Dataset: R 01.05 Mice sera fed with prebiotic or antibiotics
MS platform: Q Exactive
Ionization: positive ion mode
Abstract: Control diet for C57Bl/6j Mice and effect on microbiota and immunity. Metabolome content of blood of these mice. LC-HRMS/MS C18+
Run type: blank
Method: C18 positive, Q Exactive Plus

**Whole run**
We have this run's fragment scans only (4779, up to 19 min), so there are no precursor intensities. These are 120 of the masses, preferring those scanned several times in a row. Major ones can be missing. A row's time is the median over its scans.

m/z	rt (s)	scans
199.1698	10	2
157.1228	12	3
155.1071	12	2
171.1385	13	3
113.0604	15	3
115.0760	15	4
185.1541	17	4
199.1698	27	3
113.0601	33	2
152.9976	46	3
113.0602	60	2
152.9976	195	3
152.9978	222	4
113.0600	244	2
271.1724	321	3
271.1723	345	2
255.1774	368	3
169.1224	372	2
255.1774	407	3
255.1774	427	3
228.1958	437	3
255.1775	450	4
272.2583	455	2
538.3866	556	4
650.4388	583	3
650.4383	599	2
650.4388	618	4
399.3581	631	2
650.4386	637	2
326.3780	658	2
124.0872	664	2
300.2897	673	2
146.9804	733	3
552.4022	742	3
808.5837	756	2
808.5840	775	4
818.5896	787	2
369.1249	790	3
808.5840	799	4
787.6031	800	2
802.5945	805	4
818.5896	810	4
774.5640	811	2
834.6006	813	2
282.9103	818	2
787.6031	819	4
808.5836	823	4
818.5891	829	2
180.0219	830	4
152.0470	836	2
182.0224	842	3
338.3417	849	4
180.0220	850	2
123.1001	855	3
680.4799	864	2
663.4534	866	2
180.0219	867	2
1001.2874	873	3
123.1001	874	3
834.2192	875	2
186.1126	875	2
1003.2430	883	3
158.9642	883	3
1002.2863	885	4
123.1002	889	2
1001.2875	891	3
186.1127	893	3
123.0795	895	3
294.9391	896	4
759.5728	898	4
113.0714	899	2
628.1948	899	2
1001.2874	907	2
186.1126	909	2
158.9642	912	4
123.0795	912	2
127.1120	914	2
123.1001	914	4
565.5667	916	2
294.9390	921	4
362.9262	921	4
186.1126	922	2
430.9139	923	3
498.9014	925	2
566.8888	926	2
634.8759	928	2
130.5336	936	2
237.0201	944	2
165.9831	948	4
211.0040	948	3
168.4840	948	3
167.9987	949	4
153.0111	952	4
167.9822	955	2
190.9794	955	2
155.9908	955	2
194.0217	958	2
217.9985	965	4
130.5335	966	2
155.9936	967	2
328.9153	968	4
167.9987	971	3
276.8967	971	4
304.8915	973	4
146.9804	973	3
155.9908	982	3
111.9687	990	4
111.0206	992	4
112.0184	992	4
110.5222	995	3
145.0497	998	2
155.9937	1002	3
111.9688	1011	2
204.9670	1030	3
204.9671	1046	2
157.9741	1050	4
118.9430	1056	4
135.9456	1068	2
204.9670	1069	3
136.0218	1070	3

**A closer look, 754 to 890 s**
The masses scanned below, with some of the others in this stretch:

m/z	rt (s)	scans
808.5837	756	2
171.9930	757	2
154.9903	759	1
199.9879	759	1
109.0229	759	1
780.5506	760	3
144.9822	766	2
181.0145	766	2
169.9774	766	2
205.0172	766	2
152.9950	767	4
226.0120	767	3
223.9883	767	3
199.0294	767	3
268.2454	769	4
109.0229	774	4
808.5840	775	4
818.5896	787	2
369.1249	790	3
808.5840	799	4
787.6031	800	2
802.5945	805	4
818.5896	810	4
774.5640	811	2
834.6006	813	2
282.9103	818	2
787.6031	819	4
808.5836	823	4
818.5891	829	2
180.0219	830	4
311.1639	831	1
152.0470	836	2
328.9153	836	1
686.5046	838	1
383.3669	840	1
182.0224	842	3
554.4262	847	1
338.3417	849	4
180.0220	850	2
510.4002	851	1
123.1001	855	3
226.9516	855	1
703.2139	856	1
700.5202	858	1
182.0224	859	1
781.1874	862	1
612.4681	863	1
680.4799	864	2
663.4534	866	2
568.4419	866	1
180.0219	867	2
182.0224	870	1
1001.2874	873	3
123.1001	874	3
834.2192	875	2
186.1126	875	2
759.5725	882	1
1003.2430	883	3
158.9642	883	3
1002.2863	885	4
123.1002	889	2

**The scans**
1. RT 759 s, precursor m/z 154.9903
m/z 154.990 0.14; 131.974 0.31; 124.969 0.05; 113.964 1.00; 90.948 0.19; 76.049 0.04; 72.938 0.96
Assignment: Reads as inorganic or metal-containing ion. Estimated probability 0.80.

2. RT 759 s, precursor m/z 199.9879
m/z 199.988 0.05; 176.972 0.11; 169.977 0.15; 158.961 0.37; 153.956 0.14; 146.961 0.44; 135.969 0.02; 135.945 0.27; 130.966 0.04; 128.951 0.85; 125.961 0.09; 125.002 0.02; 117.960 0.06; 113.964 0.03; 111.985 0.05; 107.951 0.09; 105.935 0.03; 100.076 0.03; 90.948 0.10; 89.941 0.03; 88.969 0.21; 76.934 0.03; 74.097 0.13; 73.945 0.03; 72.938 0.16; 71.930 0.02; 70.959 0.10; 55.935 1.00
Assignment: Reads as inorganic or metal-containing ion. Estimated probability 0.80.

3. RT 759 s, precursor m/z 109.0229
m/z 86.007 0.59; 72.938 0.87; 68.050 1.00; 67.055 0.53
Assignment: Reads as inorganic or metal-containing ion. This scan alone may not settle the call. Estimated probability 0.78.

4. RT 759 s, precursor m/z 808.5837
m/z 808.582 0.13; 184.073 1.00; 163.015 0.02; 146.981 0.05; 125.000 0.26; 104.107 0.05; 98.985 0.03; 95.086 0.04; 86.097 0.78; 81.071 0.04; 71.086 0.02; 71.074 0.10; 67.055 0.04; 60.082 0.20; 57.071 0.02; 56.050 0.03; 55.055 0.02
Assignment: Ion formula probably C44H84NNaO8P+. Estimated probability 0.52.
Annotated peaks: m/z 60.082 C3H10N+ | m/z 67.055 C5H7+ | m/z 81.071 C6H9+ | m/z 86.097 C5H12N+ | m/z 104.107 C5H14NO+ | m/z 146.981 C2H5NaO4P+ | m/z 808.582 C44H84NNaO8P+ precursor

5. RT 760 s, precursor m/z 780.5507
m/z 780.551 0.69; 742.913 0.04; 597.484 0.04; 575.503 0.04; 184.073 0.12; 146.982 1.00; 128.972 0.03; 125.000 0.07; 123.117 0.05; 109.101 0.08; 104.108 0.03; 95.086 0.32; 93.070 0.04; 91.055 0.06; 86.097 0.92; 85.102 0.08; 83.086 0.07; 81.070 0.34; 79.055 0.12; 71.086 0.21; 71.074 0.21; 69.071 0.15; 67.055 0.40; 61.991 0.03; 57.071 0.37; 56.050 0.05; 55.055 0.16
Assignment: Likely formula C42H80NO8P ([M+Na]+, ion C42H80NNaO8P+). Estimated probability 0.74. Likely class: Glycerophospholipids.
Annotated peaks: m/z 55.055 C4H7+ | m/z 56.050 C3H6N+ | m/z 57.071 C4H9+ | m/z 67.055 C5H7+ | m/z 69.071 C5H9+ | m/z 71.086 C5H11+ | m/z 79.055 C6H7+ | m/z 81.070 C6H9+ | m/z 83.086 C6H11+ | m/z 85.102 C6H13+ | m/z 86.097 C5H12N+ | m/z 91.055 C7H7+ | m/z 93.070 C7H9+ | m/z 95.086 C7H11+ | m/z 109.101 C8H13+ | m/z 123.117 C9H15+ | m/z 146.982 C2H5NaO4P+ | m/z 780.551 C42H80NNaO8P+ precursor

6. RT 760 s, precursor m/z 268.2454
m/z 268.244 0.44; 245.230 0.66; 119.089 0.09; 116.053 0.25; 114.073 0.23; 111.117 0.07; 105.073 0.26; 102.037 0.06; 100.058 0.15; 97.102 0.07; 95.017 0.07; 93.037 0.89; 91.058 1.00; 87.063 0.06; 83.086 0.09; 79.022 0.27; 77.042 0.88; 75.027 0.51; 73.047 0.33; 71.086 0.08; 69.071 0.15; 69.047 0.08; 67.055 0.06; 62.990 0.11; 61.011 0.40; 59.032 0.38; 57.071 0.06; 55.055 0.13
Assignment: Not annotated.

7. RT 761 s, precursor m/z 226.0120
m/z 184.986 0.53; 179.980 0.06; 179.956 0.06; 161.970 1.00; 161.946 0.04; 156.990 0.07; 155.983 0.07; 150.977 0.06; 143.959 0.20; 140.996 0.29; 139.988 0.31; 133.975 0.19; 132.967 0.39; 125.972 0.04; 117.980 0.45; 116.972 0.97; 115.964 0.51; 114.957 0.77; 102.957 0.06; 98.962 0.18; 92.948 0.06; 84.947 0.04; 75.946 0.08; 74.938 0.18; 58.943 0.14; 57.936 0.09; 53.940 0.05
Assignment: Reads as inorganic or metal-containing ion. Estimated probability 0.80.

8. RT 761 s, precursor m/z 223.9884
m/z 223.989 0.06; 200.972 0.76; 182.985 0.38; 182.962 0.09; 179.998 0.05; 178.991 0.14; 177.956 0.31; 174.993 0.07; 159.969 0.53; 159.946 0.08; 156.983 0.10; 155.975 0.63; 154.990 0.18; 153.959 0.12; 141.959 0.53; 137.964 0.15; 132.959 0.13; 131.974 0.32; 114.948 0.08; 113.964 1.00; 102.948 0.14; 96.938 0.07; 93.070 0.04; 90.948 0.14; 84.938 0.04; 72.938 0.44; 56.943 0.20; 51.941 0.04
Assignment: Reads as inorganic or metal-containing ion. Estimated probability 0.80.

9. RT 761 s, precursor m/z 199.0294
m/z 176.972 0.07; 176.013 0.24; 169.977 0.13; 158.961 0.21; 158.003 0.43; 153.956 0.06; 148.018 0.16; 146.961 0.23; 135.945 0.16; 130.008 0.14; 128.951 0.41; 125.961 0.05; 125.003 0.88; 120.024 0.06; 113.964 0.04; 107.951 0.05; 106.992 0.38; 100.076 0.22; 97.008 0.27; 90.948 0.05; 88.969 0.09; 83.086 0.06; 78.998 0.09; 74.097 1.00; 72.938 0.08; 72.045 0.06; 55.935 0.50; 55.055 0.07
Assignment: No confident match or formula.

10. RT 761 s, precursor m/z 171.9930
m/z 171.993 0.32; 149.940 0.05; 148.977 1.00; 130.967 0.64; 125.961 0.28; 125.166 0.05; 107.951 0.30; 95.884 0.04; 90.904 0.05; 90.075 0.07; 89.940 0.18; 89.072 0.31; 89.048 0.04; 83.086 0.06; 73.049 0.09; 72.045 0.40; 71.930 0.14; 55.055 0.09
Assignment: Reads as inorganic or metal-containing ion. Estimated probability 0.80.

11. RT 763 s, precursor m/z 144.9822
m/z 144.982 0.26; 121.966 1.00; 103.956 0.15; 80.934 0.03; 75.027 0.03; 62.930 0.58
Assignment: Reads as inorganic or metal-containing ion. Estimated probability 0.80.

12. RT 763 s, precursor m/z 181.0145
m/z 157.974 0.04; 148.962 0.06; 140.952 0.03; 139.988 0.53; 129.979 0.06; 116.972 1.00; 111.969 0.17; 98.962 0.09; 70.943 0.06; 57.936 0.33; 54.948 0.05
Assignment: Reads as inorganic or metal-containing ion. Estimated probability 0.80.

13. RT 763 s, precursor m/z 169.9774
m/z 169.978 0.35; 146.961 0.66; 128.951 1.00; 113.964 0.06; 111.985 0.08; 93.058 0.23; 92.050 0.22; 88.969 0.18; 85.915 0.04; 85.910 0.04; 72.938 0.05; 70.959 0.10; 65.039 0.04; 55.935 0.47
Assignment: Reads as inorganic or metal-containing ion. Estimated probability 0.80.

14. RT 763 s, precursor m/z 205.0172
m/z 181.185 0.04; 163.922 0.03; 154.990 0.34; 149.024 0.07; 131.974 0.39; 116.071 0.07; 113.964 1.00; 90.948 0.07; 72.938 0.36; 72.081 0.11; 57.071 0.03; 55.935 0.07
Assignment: Reads as inorganic or metal-containing ion. Estimated probability 0.80.

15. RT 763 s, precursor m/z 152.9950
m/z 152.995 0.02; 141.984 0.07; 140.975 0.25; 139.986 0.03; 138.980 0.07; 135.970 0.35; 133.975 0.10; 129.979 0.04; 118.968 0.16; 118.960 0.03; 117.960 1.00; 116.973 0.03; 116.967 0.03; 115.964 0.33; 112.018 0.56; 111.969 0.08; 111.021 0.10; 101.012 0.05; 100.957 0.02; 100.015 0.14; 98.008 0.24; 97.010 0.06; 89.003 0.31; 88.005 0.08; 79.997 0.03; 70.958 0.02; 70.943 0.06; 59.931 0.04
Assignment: Reads as inorganic or metal-containing ion. Estimated probability 0.80.

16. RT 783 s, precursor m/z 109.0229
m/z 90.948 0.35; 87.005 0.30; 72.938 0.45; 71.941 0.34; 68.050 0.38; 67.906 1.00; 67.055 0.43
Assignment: Reads as inorganic or metal-containing ion. This scan alone may not settle the call. Estimated probability 0.76.

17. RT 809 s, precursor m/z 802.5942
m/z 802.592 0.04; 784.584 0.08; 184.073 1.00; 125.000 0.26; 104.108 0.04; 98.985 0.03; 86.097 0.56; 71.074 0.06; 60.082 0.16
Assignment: [M+H]+ of PC 36:2;O, C44H84NO9P. Estimated probability 0.92.
Annotated peaks: m/z 60.082 C3H10N+ | m/z 86.097 C5H12N+ | m/z 104.108 C5H14NO+ | m/z 125.000 C2H6O4P+ | m/z 184.073 C5H15NO4P+ | m/z 802.592 C44H85NO9P+ precursor

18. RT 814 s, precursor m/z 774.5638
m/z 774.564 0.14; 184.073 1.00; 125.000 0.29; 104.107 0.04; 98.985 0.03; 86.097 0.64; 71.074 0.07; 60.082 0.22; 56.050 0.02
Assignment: The ion is C42H81NO9P+. Estimated probability 0.95. Likely class: Glycerophospholipids.
Annotated peaks: m/z 60.082 C3H10N+ | m/z 86.097 C5H12N+ | m/z 104.107 C5H14NO+ | m/z 125.000 C2H6O4P+ | m/z 184.073 C5H15NO4P+ | m/z 774.564 C42H81NO9P+ precursor

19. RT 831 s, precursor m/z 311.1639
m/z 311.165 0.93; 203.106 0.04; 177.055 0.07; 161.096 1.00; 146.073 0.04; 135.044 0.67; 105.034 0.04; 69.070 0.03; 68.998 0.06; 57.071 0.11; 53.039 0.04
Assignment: C20H22O3, seen as [M+H]+. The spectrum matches Avobenzone, COc1ccc(C(=O)CC(=O)c2ccc(C(C)(C)C)cc2)cc1 (MSI level 2). (Phenylpropanoids and polyketides / Linear 1,3-diarylpropanoids).
Annotated peaks: m/z 57.071 C4H9+ | m/z 105.034 C7H5O+ benzoyl | m/z 135.044 C8H7O2+ methylenedioxybenzyl or methoxybenzoyl | m/z 161.096 C11H13O+ | m/z 177.055 C10H9O3+ | m/z 311.165 C20H23O3+ precursor

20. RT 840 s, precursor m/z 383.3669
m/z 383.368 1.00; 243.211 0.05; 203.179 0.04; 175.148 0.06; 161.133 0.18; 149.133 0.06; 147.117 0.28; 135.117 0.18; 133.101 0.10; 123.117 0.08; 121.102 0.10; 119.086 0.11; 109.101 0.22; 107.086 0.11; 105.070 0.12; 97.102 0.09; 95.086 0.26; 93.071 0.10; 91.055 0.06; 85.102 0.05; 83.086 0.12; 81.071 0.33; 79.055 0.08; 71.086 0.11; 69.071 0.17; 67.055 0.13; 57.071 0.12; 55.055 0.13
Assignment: The ion is C28H47+. Estimated probability 1.00. Likely class: Steroids and steroid derivatives.
Annotated peaks: m/z 55.055 C4H7+ | m/z 57.071 C4H9+ | m/z 67.055 C5H7+ | m/z 69.071 C5H9+ | m/z 71.086 C5H11+ | m/z 79.055 C6H7+ | m/z 81.071 C6H9+ | m/z 83.086 C6H11+ | m/z 85.102 C6H13+ | m/z 91.055 C7H7+ | m/z 93.071 C7H9+ | m/z 95.086 C7H11+ | m/z 97.102 C7H13+ | m/z 105.070 C8H9+ | m/z 107.086 C8H11+ | m/z 109.101 C8H13+ | m/z 119.086 C9H11+ | m/z 121.102 C9H13+ | m/z 123.117 C9H15+ | m/z 133.101 C10H13+ | m/z 135.117 C10H15+ | m/z 147.117 C11H15+ | m/z 149.133 C11H17+ | m/z 161.133 C12H17+ | m/z 175.148 C13H19+ | m/z 203.179 C15H23+ | m/z 383.368 C28H47+ precursor
Structure candidates, most likely first: Campesterol, CC(C)C(C)CCC(C)C1CCC2C3CC=C4CC(O)CCC4(C)C3CCC12C as [M+H-H2O]+: 26% | 6alpha-hydroxycampestanol, CC(C)C(C)CCC(C)C1CCC2C3CC(O)C4CC(O)CCC4(C)C3CCC12C as [M+H-2H2O]+: 4% | none of these: 70%

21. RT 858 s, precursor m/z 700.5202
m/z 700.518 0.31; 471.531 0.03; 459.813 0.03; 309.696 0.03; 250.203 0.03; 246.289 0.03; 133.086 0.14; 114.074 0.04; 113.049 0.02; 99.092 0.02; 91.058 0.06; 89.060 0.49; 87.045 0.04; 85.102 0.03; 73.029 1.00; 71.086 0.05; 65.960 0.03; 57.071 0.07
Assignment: Likely formula C35H70O12 ([M+NH4]+, ion C35H74NO12+). Estimated probability 0.93.
Annotated peaks: m/z 57.071 C4H9+ | m/z 71.086 C5H11+ | m/z 73.029 C3H5O2+ | m/z 89.060 C4H9O2+ | m/z 133.086 C6H13O3+ | m/z 700.518 C35H74NO12+ precursor
Structure candidates for C35H70O12 [M+NH4]+, most likely first: CCCCCCCCCCCCOCCOCCOCCOCCOCCOCCOCCOCCOCCOCCC(=O)OCC: 10% | CCCCCCCCCCCCCOCCOCCOCCOCCOCCOCCOCCOCCOCCOCCC(=O)OC: 7% | none of these: 83%

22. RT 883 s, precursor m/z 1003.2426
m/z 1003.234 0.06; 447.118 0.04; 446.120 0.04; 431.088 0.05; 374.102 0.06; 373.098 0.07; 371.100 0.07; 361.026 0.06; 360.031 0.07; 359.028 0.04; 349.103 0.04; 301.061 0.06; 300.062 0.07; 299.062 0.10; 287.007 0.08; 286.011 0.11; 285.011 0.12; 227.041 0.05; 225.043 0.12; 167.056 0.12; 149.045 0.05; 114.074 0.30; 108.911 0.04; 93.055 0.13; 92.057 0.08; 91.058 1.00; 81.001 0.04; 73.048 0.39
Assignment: No confident match or formula.

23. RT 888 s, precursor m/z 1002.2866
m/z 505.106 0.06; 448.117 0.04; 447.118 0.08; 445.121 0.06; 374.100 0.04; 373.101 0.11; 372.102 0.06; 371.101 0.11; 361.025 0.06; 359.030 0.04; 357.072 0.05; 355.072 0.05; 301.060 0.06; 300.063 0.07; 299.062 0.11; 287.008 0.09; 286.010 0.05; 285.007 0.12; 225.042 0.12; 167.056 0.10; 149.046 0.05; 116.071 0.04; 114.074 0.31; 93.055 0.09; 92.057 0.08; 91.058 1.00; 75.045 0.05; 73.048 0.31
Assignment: No confident match or formula.

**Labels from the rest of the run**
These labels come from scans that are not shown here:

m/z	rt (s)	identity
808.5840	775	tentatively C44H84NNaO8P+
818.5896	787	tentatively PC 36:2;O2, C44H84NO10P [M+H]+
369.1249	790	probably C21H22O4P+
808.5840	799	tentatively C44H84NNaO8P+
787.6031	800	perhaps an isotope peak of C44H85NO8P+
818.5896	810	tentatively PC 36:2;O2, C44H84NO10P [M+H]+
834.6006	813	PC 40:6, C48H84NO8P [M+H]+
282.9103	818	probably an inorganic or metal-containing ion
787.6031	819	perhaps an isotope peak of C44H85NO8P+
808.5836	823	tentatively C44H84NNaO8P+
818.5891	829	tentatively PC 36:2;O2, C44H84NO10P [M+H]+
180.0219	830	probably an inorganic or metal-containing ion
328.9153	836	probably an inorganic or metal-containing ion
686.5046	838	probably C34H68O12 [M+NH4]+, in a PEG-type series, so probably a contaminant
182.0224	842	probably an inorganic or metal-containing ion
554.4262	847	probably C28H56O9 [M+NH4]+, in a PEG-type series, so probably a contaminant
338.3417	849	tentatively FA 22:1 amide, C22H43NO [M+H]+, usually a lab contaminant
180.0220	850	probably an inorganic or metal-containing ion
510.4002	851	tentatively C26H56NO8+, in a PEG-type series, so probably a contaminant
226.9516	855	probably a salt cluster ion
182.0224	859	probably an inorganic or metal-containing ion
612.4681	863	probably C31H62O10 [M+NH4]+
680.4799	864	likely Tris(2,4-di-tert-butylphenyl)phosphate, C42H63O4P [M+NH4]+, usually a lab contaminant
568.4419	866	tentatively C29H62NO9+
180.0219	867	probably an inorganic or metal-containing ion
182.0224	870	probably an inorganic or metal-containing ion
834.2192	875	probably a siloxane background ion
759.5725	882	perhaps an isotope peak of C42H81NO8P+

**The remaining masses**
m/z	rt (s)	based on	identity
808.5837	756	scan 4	tentatively C44H84NNaO8P+
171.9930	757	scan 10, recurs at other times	probably an inorganic or metal-containing ion (perhaps background, or a peak's tail)
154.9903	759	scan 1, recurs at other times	probably an inorganic or metal-containing ion (perhaps background, or a peak's tail)
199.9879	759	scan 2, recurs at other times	probably an inorganic or metal-containing ion (perhaps background, or a peak's tail)
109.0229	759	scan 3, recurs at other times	probably an inorganic or metal-containing ion (perhaps background, or a peak's tail)
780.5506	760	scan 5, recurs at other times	probably C42H80NO8P [M+Na]+ (perhaps background, or a peak's tail)
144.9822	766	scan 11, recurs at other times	probably an inorganic or metal-containing ion (perhaps background, or a peak's tail)
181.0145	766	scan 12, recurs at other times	probably an inorganic or metal-containing ion (perhaps background, or a peak's tail)
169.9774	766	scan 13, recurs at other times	probably an inorganic or metal-containing ion (perhaps background, or a peak's tail)
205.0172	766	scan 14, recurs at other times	probably an inorganic or metal-containing ion (perhaps background, or a peak's tail)
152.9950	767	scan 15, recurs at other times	probably an inorganic or metal-containing ion (perhaps background, or a peak's tail)
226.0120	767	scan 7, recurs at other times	probably an inorganic or metal-containing ion (perhaps background, or a peak's tail)
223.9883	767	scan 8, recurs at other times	probably an inorganic or metal-containing ion (perhaps background, or a peak's tail)
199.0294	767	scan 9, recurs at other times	not assigned (perhaps background, or a peak's tail)
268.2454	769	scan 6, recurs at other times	not assigned (perhaps background, or a peak's tail)
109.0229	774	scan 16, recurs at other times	probably an inorganic or metal-containing ion (perhaps background, or a peak's tail)
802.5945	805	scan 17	PC 36:2;O, C44H84NO9P [M+H]+
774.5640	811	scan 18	C42H81NO9P+
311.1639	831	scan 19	putatively Avobenzone, C20H22O3 [M+H]+
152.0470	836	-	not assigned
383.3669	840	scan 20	C28H47+
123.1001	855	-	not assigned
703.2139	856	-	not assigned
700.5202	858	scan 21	probably C35H70O12 [M+NH4]+
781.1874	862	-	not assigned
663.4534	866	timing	probably [M+H]+ of the molecule that gives 680.4799 (likely Tris(2,4-di-tert-butylphenyl)phosphate), usually a lab contaminant
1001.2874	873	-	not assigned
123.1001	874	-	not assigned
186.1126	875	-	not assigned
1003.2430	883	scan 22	not assigned
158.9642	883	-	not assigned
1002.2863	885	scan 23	not assigned
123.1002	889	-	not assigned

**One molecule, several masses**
- At 864 s, 2 masses probably come from one molecule, likely Tris(2,4-di-tert-butylphenyl)phosphate (C42H63O4P), usually a lab contaminant: 680.4799 [M+NH4]+ and 663.4534 [M+H]+.